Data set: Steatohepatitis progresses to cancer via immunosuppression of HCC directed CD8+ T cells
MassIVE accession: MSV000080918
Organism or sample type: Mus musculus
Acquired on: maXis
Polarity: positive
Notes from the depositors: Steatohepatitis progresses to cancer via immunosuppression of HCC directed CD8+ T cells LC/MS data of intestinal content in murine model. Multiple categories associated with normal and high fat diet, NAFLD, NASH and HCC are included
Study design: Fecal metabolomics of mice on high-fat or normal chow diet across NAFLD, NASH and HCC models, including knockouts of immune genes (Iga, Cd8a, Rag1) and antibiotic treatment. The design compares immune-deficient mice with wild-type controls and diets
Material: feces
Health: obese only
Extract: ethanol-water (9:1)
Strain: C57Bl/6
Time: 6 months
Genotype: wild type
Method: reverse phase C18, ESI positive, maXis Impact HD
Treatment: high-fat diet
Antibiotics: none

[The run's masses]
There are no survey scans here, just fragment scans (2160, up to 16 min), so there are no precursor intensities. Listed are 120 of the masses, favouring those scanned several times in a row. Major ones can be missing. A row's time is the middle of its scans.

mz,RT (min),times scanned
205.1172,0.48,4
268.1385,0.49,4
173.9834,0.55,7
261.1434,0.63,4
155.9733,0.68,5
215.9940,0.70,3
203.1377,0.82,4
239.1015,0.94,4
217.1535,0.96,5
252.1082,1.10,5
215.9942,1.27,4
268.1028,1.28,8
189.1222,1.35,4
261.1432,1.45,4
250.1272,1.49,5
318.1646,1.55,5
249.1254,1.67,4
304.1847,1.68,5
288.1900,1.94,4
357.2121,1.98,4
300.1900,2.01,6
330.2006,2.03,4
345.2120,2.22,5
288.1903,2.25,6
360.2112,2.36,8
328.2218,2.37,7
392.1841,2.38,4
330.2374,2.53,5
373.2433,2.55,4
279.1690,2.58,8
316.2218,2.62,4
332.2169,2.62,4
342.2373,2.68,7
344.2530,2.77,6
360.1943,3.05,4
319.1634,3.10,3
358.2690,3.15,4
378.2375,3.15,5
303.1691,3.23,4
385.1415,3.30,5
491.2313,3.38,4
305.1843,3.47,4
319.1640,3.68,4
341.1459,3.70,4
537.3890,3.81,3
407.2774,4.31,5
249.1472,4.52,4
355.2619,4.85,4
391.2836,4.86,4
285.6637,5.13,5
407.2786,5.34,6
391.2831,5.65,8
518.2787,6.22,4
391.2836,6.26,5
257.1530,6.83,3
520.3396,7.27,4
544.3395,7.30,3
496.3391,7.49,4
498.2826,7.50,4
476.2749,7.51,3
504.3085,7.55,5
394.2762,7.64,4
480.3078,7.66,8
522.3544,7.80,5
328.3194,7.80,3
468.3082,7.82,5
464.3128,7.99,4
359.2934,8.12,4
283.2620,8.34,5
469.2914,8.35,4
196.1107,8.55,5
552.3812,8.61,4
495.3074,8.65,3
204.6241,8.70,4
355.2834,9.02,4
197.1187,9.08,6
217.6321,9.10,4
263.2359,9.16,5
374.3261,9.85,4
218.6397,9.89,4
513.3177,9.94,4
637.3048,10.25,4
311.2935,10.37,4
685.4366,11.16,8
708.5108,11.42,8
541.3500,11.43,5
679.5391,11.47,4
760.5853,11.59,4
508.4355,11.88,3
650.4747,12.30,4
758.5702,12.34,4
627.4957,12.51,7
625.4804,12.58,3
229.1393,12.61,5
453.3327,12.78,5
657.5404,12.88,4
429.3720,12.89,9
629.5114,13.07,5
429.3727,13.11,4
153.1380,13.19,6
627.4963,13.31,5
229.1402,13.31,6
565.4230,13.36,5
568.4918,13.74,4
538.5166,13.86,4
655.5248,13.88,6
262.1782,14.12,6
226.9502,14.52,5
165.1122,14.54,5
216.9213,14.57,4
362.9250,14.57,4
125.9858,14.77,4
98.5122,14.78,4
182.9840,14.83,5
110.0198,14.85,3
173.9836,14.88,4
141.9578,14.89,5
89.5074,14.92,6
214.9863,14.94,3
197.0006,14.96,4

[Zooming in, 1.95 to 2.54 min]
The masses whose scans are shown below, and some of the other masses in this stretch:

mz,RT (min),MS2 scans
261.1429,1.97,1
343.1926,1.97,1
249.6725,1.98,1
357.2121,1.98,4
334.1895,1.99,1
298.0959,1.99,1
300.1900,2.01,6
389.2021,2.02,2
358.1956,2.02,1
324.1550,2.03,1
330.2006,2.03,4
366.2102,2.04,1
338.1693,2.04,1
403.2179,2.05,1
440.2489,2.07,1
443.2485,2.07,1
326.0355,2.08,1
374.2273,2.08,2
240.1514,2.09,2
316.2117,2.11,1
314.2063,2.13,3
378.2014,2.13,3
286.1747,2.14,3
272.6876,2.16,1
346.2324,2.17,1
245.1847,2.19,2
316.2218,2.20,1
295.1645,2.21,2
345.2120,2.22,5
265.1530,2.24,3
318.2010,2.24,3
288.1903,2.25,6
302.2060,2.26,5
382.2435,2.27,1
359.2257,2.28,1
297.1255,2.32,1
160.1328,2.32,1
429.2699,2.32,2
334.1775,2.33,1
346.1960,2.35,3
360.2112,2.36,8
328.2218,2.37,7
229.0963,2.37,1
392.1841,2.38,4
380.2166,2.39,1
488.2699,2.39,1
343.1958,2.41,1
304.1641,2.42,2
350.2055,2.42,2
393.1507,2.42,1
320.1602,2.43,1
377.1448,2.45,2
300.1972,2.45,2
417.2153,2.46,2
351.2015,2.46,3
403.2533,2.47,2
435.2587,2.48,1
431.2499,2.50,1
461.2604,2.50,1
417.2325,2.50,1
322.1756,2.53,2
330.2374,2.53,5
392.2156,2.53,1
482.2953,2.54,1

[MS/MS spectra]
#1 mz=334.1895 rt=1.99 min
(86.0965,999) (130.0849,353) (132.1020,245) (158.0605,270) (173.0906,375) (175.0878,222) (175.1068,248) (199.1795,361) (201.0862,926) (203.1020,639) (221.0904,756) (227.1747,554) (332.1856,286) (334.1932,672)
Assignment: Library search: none. Formula: undetermined. Low-mass fragments fit 86.0965 C5H12N+. Commonly read as 86.0965 (leucine or isoleucine immonium), though other structures fit.

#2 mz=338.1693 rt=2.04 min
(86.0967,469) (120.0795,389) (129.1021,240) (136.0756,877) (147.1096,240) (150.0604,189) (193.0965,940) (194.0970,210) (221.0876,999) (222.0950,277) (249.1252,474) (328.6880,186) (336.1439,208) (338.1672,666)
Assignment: Best ion formula, uncertain: C16H24N3O5+. Estimated probability 0.58.
Annotated peaks: 86.0967 = C5H12N+ | 120.0795 = C8H10N+ | 129.1021 = C6H13N2O+ | 136.0756 = C8H10NO+ | 193.0965 = C10H13N2O2+ | 338.1672 = precursor
Ranked candidates for C16H23N3O5 [M+H]+: Gly-Tyr-Val, CC(C)C(NC(=O)C(Cc1ccc(O)cc1)NC(=O)CN)C(=O)O 0.20 | Tyr-Gly-Val, CC(C)C(NC(=O)CNC(=O)C(N)Cc1ccc(O)cc1)C(=O)O 0.16 | other 0.64

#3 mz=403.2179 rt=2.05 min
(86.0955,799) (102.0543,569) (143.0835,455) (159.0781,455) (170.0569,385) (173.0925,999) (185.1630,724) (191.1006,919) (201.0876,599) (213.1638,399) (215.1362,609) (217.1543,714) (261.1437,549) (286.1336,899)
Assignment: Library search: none. Formula: undetermined. Low-mass fragments fit 102.0543 C4H8NO2+, 86.0955 C5H12N+. Commonly read as 86.0955 (leucine or isoleucine immonium), though other structures fit.

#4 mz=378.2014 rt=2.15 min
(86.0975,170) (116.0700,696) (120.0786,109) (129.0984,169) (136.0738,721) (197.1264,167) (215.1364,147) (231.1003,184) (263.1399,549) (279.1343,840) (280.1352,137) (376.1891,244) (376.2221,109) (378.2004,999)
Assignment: Best ion formula, uncertain: C19H28N3O5+. Estimated probability 0.58.
Annotated peaks: 116.0700 = C5H10NO2+ | 197.1264 = C10H17N2O2+ | 215.1364 = C10H19N2O3+ | 231.1003 = C14H15O3+ | 279.1343 = C14H19N2O4+ | 378.2004 = precursor
Ranked candidates for C19H27N3O5 [M+H]+: Val-Tyr-Pro, CC(C)C(N)C(=O)NC(Cc1ccc(O)cc1)C(=O)N1CCCC1C(=O)O 0.38 | Tyr-Val-Pro, CC(C)C(NC(=O)C(N)Cc1ccc(O)cc1)C(=O)N1CCCC1C(=O)O 0.06 | other 0.56

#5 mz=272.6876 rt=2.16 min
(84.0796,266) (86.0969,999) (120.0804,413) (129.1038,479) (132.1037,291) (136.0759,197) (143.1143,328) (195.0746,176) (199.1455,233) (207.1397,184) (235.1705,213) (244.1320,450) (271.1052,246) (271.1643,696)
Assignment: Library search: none. Formula: undetermined.

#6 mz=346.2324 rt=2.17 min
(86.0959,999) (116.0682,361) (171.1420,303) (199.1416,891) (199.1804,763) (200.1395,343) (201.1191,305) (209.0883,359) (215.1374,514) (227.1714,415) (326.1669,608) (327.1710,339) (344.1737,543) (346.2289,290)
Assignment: Best ion formula, uncertain: C16H32N3O5+.

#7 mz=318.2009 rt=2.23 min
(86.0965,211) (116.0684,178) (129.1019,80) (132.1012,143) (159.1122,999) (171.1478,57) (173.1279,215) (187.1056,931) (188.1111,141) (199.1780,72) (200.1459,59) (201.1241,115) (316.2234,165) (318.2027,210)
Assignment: Best ion formula, uncertain: C14H28N3O5+. Estimated probability 0.71.
Annotated peaks: 86.0965 = C5H12N+ | 129.1019 = C6H13N2O+ | 132.1012 = C6H14NO2+ | 159.1122 = C7H15N2O2+ | 171.1478 = C9H19N2O+ | 173.1279 = C8H17N2O2+ | 187.1056 = C8H15N2O3+ | 201.1241 = C9H17N2O3+ | 318.2027 = precursor

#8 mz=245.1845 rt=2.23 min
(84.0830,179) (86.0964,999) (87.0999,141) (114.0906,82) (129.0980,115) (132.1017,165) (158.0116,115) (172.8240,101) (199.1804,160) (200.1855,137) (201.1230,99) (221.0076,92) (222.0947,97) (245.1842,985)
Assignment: Ion C12H25N2O3+, likely [M+H]+ of C12H24N2O3; structure open. Estimated probability 0.88. Likely class: Carboxylic acids and derivatives.
Annotated peaks: 86.0964 = C5H12N+ | 114.0906 = C6H12NO+ | 132.1017 = C6H14NO2+ | 199.1804 = C11H23N2O+ | 201.1230 = C9H17N2O3+ | 245.1842 = precursor
Ranked candidates for C12H24N2O3 [M+H]+: Leucylleucine, CC(C)CC(N)C(=O)NC(CC(C)C)C(=O)O 0.10 | H-Leu-Ile-OH, CCC(C)C(NC(=O)C(N)CC(C)C)C(=O)O 0.07 | Isoleucylisoleucine, CCC(C)C(N)C(=O)NC(C(=O)O)C(C)CC 0.03 | other 0.80

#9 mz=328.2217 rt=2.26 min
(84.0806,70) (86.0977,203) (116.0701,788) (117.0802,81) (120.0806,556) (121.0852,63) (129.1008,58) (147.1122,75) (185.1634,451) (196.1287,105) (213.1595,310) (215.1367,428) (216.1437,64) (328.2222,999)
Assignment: Ion C16H30N3O4+, likely [M+H]+ of C16H29N3O4; structure open. Estimated probability 0.90.
Annotated peaks: 84.0806 = C5H10N+ | 116.0701 = C5H10NO2+ | 120.0806 = C8H10N+ | 129.1008 = C6H13N2O+ | 147.1122 = C6H15N2O2+ | 185.1634 = C10H21N2O+ | 196.1287 = C6H18N3O4+ | 213.1595 = C11H21N2O2+ | 215.1367 = C10H19N2O3+ | 328.2222 = precursor
Ranked candidates for C16H29N3O4 [M+H]+: Ile-Val-Pro, CCC(C)C(N)C(=O)NC(C(=O)N1CCCC1C(=O)O)C(C)C 0.11 | Leu-Val-Pro, CC(C)CC(N)C(=O)NC(C(=O)N1CCCC1C(=O)O)C(C)C 0.06 | other 0.83

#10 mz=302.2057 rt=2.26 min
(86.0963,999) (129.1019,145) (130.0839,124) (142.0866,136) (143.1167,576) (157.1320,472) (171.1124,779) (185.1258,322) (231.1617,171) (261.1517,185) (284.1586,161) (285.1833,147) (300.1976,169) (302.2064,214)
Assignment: Ion C14H28N3O4+, likely [M+H]+ of C14H27N3O4; structure open. Estimated probability 0.84.
Annotated peaks: 86.0963 = C5H12N+ | 129.1019 = C6H13N2O+ | 142.0866 = C7H12NO2+ | 143.1167 = C7H15N2O+ | 157.1320 = C8H17N2O+ | 171.1124 = C8H15N2O2+ | 302.2064 = precursor
Ranked candidates for C14H27N3O4 [M+H]+: Gly-Leu-Leu, CC(C)CC(NC(=O)C(CC(C)C)NC(=O)CN)C(=O)O 0.14 | Gly-Ile-Leu, CCC(C)C(NC(=O)CN)C(=O)NC(CC(C)C)C(=O)O 0.12 | Gly-Leu-Ile, CCC(C)C(NC(=O)C(CC(C)C)NC(=O)CN)C(=O)O 0.07 | Gly-Ile-Ile, CCC(C)C(NC(=O)C(NC(=O)CN)C(C)CC)C(=O)O 0.04 | other 0.63

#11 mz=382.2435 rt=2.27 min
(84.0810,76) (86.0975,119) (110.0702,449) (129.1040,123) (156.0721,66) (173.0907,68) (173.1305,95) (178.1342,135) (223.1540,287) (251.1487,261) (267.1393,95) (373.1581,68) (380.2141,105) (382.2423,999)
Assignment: Ion C18H32N5O4+, likely [M+H]+ of C18H31N5O4; structure open. Estimated probability 0.97. Likely class: Polypeptides.
Annotated peaks: 84.0810 = C5H10N+ | 110.0702 = C5H8N3+ | 173.0907 = C7H13N2O3+ | 173.1305 = C13H17+ | 178.1342 = C10H16N3+ | 223.1540 = C11H19N4O+ | 251.1487 = C12H19N4O2+ | 382.2423 = precursor
Ranked candidates for C18H31N5O4 [M+H]+: CC(C)CC(NC(=O)C(CC(C)C)NC(=O)C(N)Cc1cnc[nH]1)C(=O)O 0.06 | CCC(C)C(NC(=O)C(NC(=O)C(N)Cc1cnc[nH]1)C(C)CC)C(=O)O 0.06 | CCC(C)C(NC(=O)C(N)Cc1cnc[nH]1)C(=O)NC(CC(C)C)C(=O)O 0.03 | other 0.85

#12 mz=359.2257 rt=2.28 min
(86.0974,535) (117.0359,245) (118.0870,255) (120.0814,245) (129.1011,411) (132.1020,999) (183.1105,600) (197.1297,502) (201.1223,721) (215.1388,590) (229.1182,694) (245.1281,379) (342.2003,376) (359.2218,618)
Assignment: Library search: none. Tentative formulas, best first: C16H31N4O5+, score 0.53. If right, neutral C16H30N4O5, [M+H]+. Under C16H31N4O5+: peaks explained: 342.2003 C16H28N3O5+, 245.1281 C14H17N2O2+, 229.1182 C10H17N2O4+, 215.1388 C10H19N2O3+, 201.1223 C9H17N2O3+, 132.1020 C6H14NO2+, 129.1011 C6H13N2O+, 120.0814 C8H10N+, 118.0870 C5H12NO2+, 86.0974 C5H12N+. Losses from the precursor: NH3 to 342.2003.

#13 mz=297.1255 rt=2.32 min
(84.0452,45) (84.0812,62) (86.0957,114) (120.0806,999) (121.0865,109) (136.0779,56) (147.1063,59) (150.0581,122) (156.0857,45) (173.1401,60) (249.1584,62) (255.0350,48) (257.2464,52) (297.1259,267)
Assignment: Likely H-Phe-Met-OH, CSCCC(NC(=O)C(N)Cc1ccccc1)C(=O)O or a close isomer (C14H20N2O3S, [M+H]+). Estimated probability 0.75. Likely class: Carboxylic acids and derivatives.
Annotated peaks: 84.0452 = C4H6NO+ | 84.0812 = C5H10N+ | 86.0957 = C5H12N+ | 120.0806 = C8H10N+ | 136.0779 = C5H14NOS+ | 150.0581 = C5H12NO2S+ | 249.1584 = C14H21N2O2+ | 297.1259 = precursor

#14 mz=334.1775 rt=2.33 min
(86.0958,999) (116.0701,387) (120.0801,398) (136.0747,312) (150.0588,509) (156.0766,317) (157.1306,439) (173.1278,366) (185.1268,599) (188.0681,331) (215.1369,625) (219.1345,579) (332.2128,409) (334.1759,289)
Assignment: Best ion formula, uncertain: C17H24N3O4+. A better scan would help confirm this. Estimated probability 0.66.
Annotated peaks: 86.0958 = C5H12N+ | 116.0701 = C5H10NO2+ | 120.0801 = C8H10N+ | 136.0747 = C8H10NO+ | 156.0766 = C6H10N3O2+ | 173.1278 = C8H17N2O2+ | 185.1268 = C9H17N2O2+ | 215.1369 = C10H19N2O3+ | 219.1345 = C9H19N2O4+ | 334.1759 = precursor
Ranked candidates for C17H23N3O4 [M+H]+: Ala-Pro-Phe, CC(N)C(=O)N1CCCC1C(=O)NC(Cc1ccccc1)C(=O)O 0.08 | Pro-Ala-Phe, CC(NC(=O)C1CCCN1)C(=O)NC(Cc1ccccc1)C(=O)O 0.04 | Ala-Phe-Pro, CC(N)C(=O)NC(Cc1ccccc1)C(=O)N1CCCC1C(=O)O 0.04 | other 0.84

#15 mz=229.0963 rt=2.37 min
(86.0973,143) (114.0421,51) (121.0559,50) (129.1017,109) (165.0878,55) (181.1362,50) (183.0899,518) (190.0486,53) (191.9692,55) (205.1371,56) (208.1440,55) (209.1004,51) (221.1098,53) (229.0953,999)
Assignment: Ion C13H13N2O2+, likely [M+H]+ of C13H12N2O2; structure open.

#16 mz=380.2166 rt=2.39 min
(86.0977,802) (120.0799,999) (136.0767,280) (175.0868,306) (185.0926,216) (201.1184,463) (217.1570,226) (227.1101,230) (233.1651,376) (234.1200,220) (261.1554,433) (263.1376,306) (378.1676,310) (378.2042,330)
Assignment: Best ion formula, uncertain: C19H30N3O5+. A better scan would help confirm this. Estimated probability 0.87.
Annotated peaks: 120.0799 = C8H10N+ | 175.0868 = C10H11N2O+ | 185.0926 = C8H13N2O3+ | 217.1570 = C15H21O+ | 233.1651 = C14H21N2O+ | 263.1376 = C14H19N2O3+
Ranked candidates for C19H29N3O5 [M+H]+: Leu-Phe-Thr, CC(C)CC(N)C(=O)NC(Cc1ccccc1)C(=O)NC(C(=O)O)C(C)O 0.11 | Ile-Phe-Thr, CCC(C)C(N)C(=O)NC(Cc1ccccc1)C(=O)NC(C(=O)O)C(C)O 0.06 | Phe-Ile-Thr, CCC(C)C(NC(=O)C(N)Cc1ccccc1)C(=O)NC(C(=O)O)C(C)O 0.06 | Leu-Thr-Phe, CC(C)CC(N)C(=O)NC(C(=O)NC(Cc1ccccc1)C(=O)O)C(C)O 0.04 | other 0.73

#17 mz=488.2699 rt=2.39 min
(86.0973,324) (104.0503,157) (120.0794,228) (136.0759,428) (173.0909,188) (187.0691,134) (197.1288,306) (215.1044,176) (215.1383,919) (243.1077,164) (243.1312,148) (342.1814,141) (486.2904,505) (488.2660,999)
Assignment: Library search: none. Formula: undetermined. Low-mass fragments fit 136.0759 C8H10NO+, 104.0503 C7H6N+, 86.0973 C5H12N+. Commonly read as 136.0759 (tyrosine immonium), 86.0973 (leucine or isoleucine immonium), though other structures fit.

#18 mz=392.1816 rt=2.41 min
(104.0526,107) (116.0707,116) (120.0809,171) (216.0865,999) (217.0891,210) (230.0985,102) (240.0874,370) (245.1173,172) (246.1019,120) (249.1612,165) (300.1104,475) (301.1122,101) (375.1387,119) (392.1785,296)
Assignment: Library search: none. Formula: undetermined. Low-mass fragments fit 120.0809 C8H10N+, 116.0707 C5H10NO2+. Commonly read as 120.0809 (phenylalanine immonium), though other structures fit.

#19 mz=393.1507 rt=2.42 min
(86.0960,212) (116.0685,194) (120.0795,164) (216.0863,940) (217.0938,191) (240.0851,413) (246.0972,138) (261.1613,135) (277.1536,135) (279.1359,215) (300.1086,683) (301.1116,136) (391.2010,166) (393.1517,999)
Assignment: Best ion formula, uncertain: C16H21N6O6+. A better scan would help confirm this. Estimated probability 0.72.
Annotated peaks: 86.0960 = C5H12N+ | 120.0795 = C8H10N+ | 279.1359 = C15H15N6+ | 300.1086 = C14H14N5O3+ | 393.1517 = precursor
Ranked candidates for C16H20N6O6 [M+H]+: COC(=O)NC(C(=O)OC)C(O)Cc1c(C)nc2n(C)c3nc[nH]c3c(=O)n12 0.24 | other 0.76

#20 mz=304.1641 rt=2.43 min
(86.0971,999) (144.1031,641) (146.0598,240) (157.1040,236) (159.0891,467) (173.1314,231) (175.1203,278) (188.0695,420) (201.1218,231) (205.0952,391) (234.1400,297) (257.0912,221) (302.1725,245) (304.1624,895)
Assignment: Best ion formula, uncertain: C16H22N3O3+. A better scan would help confirm this.

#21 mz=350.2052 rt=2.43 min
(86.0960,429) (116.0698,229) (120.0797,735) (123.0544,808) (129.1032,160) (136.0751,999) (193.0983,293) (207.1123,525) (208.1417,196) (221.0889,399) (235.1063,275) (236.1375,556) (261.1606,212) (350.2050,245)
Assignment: Elutes with scan 9, and together they fit one molecule, C16H29N3O4, as [M+H]+ there and [M+Na]+ here. That would make the ion C16H29N3NaO4+.
Annotated peaks: 86.0960 = C5H12N+ | 116.0698 = C5H10NO2+ | 120.0797 = C8H10N+ | 123.0544 = C6H7N2O+ | 136.0751 = C8H10NO+ | 208.1417 = C9H19N3NaO+ | 221.0889 = C9H14N2NaO3+ | 261.1606 = C15H21N2O2+ | 350.2050 = precursor

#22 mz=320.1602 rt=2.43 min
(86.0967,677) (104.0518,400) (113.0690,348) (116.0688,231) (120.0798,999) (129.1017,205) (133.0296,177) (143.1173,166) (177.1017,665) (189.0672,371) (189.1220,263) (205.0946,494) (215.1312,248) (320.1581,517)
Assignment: Ion C16H22N3O4+, likely [M+H]+ of C16H21N3O4; structure open. A better scan would help confirm this. Estimated probability 0.88.
Annotated peaks: 86.0967 = C5H12N+ | 120.0798 = C8H10N+ | 129.1017 = C6H13N2O+ | 143.1173 = C7H15N2O+ | 177.1017 = C10H13N2O+ | 189.1220 = C8H17N2O3+ | 320.1581 = precursor
Ranked candidates for C16H21N3O4 [M+H]+: Gly-Phe-Pro, NCC(=O)NC(Cc1ccccc1)C(=O)N1CCCC1C(=O)O 0.08 | Gly-Pro-Phe, NCC(=O)N1CCCC1C(=O)NC(Cc1ccccc1)C(=O)O 0.08 | other 0.84

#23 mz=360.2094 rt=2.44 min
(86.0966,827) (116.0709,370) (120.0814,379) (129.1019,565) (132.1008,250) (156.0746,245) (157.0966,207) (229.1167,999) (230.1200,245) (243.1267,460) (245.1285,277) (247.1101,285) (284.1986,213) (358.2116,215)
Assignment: Ion C16H30N3O6+, likely [M+H]+ of C16H29N3O6; structure open. A better scan would help confirm this. Estimated probability 0.85.
Annotated peaks: 86.0966 = C5H12N+ | 116.0709 = C5H10NO2+ | 120.0814 = C8H10N+ | 129.1019 = C6H13N2O+ | 132.1008 = C6H14NO2+ | 157.0966 = C7H13N2O2+ | 229.1167 = C10H17N2O4+ | 245.1285 = C14H17N2O2+

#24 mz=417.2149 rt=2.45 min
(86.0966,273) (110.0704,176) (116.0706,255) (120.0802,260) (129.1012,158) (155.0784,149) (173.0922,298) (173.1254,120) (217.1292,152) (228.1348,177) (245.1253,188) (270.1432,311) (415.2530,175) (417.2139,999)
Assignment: [M+H]+ of C21H28N4O5; a weak lead is NC(Cc1ccccc1)C(=O)N1CCCC1C(=O)NCC(=O)N1CCCC1C(=O)O or something close to it. Estimated probability 0.69.
Annotated peaks: 86.0966 = C5H12N+ | 110.0704 = C5H8N3+ | 116.0706 = C5H10NO2+ | 120.0802 = C8H10N+ | 129.1012 = C6H13N2O+ | 173.0922 = C7H13N2O3+ | 217.1292 = C8H17N4O3+ | 270.1432 = C12H20N3O4+ | 417.2139 = precursor

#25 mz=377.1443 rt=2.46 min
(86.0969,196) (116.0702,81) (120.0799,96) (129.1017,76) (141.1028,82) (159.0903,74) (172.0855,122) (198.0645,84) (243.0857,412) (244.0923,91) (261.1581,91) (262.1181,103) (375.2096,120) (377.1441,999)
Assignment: [M+H]+ of C17H20N4O6; best candidate, uncertain: Riboflavin, Cc1cc2nc3c(=O)[nH]c(=O)nc-3n(CC(O)C(O)C(O)CO)c2cc1C. Estimated probability 0.61. Likely class: Pteridines and derivatives.
Annotated peaks: 86.0969 = C5H12N+ | 116.0702 = C5H10NO2+ | 120.0799 = C8H10N+ | 129.1017 = C6H13N2O+ | 141.1028 = C7H13N2O+ | 159.0903 = C10H11N2+ | 172.0855 = C10H10N3+ | 198.0645 = C11H8N3O+ | 244.0923 = C9H14N3O5+ | 261.1581 = C15H21N2O2+ | 262.1181 = C13H16N3O3+ | 377.1441 = precursor
Ranked candidates for C17H20N4O6 [M+H]+: Riboflavin, Cc1cc2nc3c(=O)[nH]c(=O)nc-3n(CC(O)C(O)C(O)CO)c2cc1C 0.61 | Cc1ccc2c(nc3c(=O)[nH]c(=O)nc-3n2CC(O)C(O)C(O)CO)c1C 0.12 | Cc1ccc2nc3c(=O)[nH]c(=O)nc-3n(CC(O)C(O)C(O)CO)c2c1C 0.04 | other 0.23

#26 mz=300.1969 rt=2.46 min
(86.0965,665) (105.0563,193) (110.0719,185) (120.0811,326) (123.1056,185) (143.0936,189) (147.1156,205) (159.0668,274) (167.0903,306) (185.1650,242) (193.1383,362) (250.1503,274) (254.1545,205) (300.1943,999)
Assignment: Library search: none. Formula: undetermined. Losses from the precursor: C2H6O to 254.1545. Low-mass fragments fit 120.0811 C8H10N+, 86.0965 C5H12N+. Commonly read as 120.0811 (phenylalanine immonium), 86.0965 (leucine or isoleucine immonium), though other structures fit.

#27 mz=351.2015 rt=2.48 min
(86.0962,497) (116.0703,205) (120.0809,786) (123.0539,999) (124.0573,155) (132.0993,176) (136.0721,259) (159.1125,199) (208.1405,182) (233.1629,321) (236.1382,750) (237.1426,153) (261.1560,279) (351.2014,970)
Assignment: Ion C17H27N4O4+, likely [M+H]+ of C17H26N4O4; structure open. Estimated probability 0.87. Likely class: Carboxylic acids and derivatives. A better scan would help confirm this.
Annotated peaks: 86.0962 = C5H12N+ | 116.0703 = C5H10NO2+ | 120.0809 = C8H10N+ | 123.0539 = C6H7N2O+ | 136.0721 = C3H10N3O3+ | 159.1125 = C7H15N2O2+ | 233.1629 = C14H21N2O+ | 236.1382 = C12H18N3O2+ | 261.1560 = C10H21N4O4+ | 351.2014 = precursor

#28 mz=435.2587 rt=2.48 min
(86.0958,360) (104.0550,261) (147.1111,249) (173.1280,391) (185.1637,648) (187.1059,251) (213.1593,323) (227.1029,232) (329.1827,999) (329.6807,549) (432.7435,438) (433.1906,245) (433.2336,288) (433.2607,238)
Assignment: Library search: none. Formula: undetermined. Low-mass fragments fit 147.1111 C6H15N2O2+, 86.0958 C5H12N+. Commonly read as 86.0958 (leucine or isoleucine immonium), though other structures fit.

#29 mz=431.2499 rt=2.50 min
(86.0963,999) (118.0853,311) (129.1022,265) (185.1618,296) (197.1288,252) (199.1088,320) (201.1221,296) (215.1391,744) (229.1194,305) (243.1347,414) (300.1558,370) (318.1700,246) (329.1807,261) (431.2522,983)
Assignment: Ion C19H35N4O7+, likely [M+H]+ of C19H34N4O7; structure open. A better scan would help confirm this. Estimated probability 0.91.
Annotated peaks: 86.0963 = C5H12N+ | 118.0853 = C5H12NO2+ | 129.1022 = C6H13N2O+ | 197.1288 = C10H17N2O2+ | 201.1221 = C9H17N2O3+ | 215.1391 = C10H19N2O3+ | 243.1347 = C11H19N2O4+ | 318.1700 = C18H24NO4+ | 329.1807 = C14H25N4O5+ | 431.2522 = precursor

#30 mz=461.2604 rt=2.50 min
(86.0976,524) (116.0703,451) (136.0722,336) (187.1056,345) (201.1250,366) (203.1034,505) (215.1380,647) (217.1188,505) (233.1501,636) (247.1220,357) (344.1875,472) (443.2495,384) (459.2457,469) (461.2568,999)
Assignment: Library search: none. Formula: undetermined. Losses from the precursor: H2O to 443.2495. Low-mass fragments fit 116.0703 C5H10NO2+.

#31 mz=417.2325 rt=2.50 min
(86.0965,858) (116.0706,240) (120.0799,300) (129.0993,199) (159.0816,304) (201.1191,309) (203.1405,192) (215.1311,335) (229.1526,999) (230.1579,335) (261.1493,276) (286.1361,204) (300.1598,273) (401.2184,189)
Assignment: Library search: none. Formula: undetermined. Low-mass fragments fit 116.0706 C5H10NO2+, 86.0965 C5H12N+. Commonly read as 86.0965 (leucine or isoleucine immonium), though other structures fit.

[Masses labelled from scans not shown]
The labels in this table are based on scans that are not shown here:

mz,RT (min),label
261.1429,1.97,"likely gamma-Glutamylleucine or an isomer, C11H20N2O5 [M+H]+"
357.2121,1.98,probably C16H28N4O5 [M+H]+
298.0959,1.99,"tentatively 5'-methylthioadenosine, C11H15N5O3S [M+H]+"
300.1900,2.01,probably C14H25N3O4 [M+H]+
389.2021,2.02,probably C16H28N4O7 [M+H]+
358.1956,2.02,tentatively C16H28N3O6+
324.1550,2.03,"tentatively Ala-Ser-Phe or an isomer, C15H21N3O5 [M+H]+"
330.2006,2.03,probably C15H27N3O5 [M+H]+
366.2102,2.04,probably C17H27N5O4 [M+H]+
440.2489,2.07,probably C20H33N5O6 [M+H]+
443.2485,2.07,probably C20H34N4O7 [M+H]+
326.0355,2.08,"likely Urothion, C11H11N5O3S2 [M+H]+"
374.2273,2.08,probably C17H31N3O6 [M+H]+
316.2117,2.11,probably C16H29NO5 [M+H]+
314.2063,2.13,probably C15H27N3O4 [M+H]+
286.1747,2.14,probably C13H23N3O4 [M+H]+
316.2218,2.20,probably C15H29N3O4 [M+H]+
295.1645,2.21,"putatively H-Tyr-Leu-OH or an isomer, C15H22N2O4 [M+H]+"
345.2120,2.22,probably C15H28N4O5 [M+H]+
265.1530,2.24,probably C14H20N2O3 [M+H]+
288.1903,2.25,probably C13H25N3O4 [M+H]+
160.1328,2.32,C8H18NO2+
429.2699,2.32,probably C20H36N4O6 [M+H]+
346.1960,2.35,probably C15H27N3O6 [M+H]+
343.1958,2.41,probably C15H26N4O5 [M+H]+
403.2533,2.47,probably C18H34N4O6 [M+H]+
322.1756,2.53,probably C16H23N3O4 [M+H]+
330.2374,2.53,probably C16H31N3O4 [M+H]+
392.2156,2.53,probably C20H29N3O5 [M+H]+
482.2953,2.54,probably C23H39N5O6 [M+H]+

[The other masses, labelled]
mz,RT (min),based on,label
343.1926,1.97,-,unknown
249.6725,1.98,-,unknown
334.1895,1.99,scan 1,unknown
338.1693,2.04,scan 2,tentatively C16H24N3O5+
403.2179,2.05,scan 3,unknown
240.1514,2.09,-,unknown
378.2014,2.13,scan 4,tentatively C19H28N3O5+
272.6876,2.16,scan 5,unknown
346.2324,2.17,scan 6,tentatively C16H32N3O5+
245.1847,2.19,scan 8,probably C12H24N2O3 [M+H]+
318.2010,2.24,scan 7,tentatively C14H28N3O5+
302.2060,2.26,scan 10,probably C14H27N3O4 [M+H]+
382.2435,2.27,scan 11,probably C18H31N5O4 [M+H]+
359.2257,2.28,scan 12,unknown
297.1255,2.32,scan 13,"likely H-Phe-Met-OH or an isomer, C14H20N2O3S [M+H]+"
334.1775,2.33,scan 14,tentatively C17H24N3O4+
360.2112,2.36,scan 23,probably C16H29N3O6 [M+H]+
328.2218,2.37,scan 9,probably C16H29N3O4 [M+H]+
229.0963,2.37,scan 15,probably C13H12N2O2 [M+H]+
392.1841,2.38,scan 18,unknown
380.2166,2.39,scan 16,tentatively C19H30N3O5+
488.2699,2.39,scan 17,unknown
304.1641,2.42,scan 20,tentatively C16H22N3O3+
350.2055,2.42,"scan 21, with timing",probably [M+Na]+ of the molecule that gives 328.2218 (C16H29N3O4)
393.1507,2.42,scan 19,tentatively C16H21N6O6+
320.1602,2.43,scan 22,probably C16H21N3O4 [M+H]+
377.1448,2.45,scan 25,"tentatively Riboflavin, C17H20N4O6 [M+H]+"
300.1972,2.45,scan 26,unknown
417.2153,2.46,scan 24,"tentatively NC(Cc1ccccc1)C(=O)N1CCCC1C(=O)NCC(=O)N1CCCC1C(=O)O or an isomer, C21H28N4O5 [M+H]+"
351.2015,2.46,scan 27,probably C17H26N4O4 [M+H]+
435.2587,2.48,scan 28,unknown
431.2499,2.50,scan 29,probably C19H34N4O7 [M+H]+
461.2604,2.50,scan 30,unknown
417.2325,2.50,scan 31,unknown

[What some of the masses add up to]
- At 2.37 min, 2 masses probably come from one molecule, C16H29N3O4: 328.2218 [M+H]+ and 350.2055 [M+Na]+.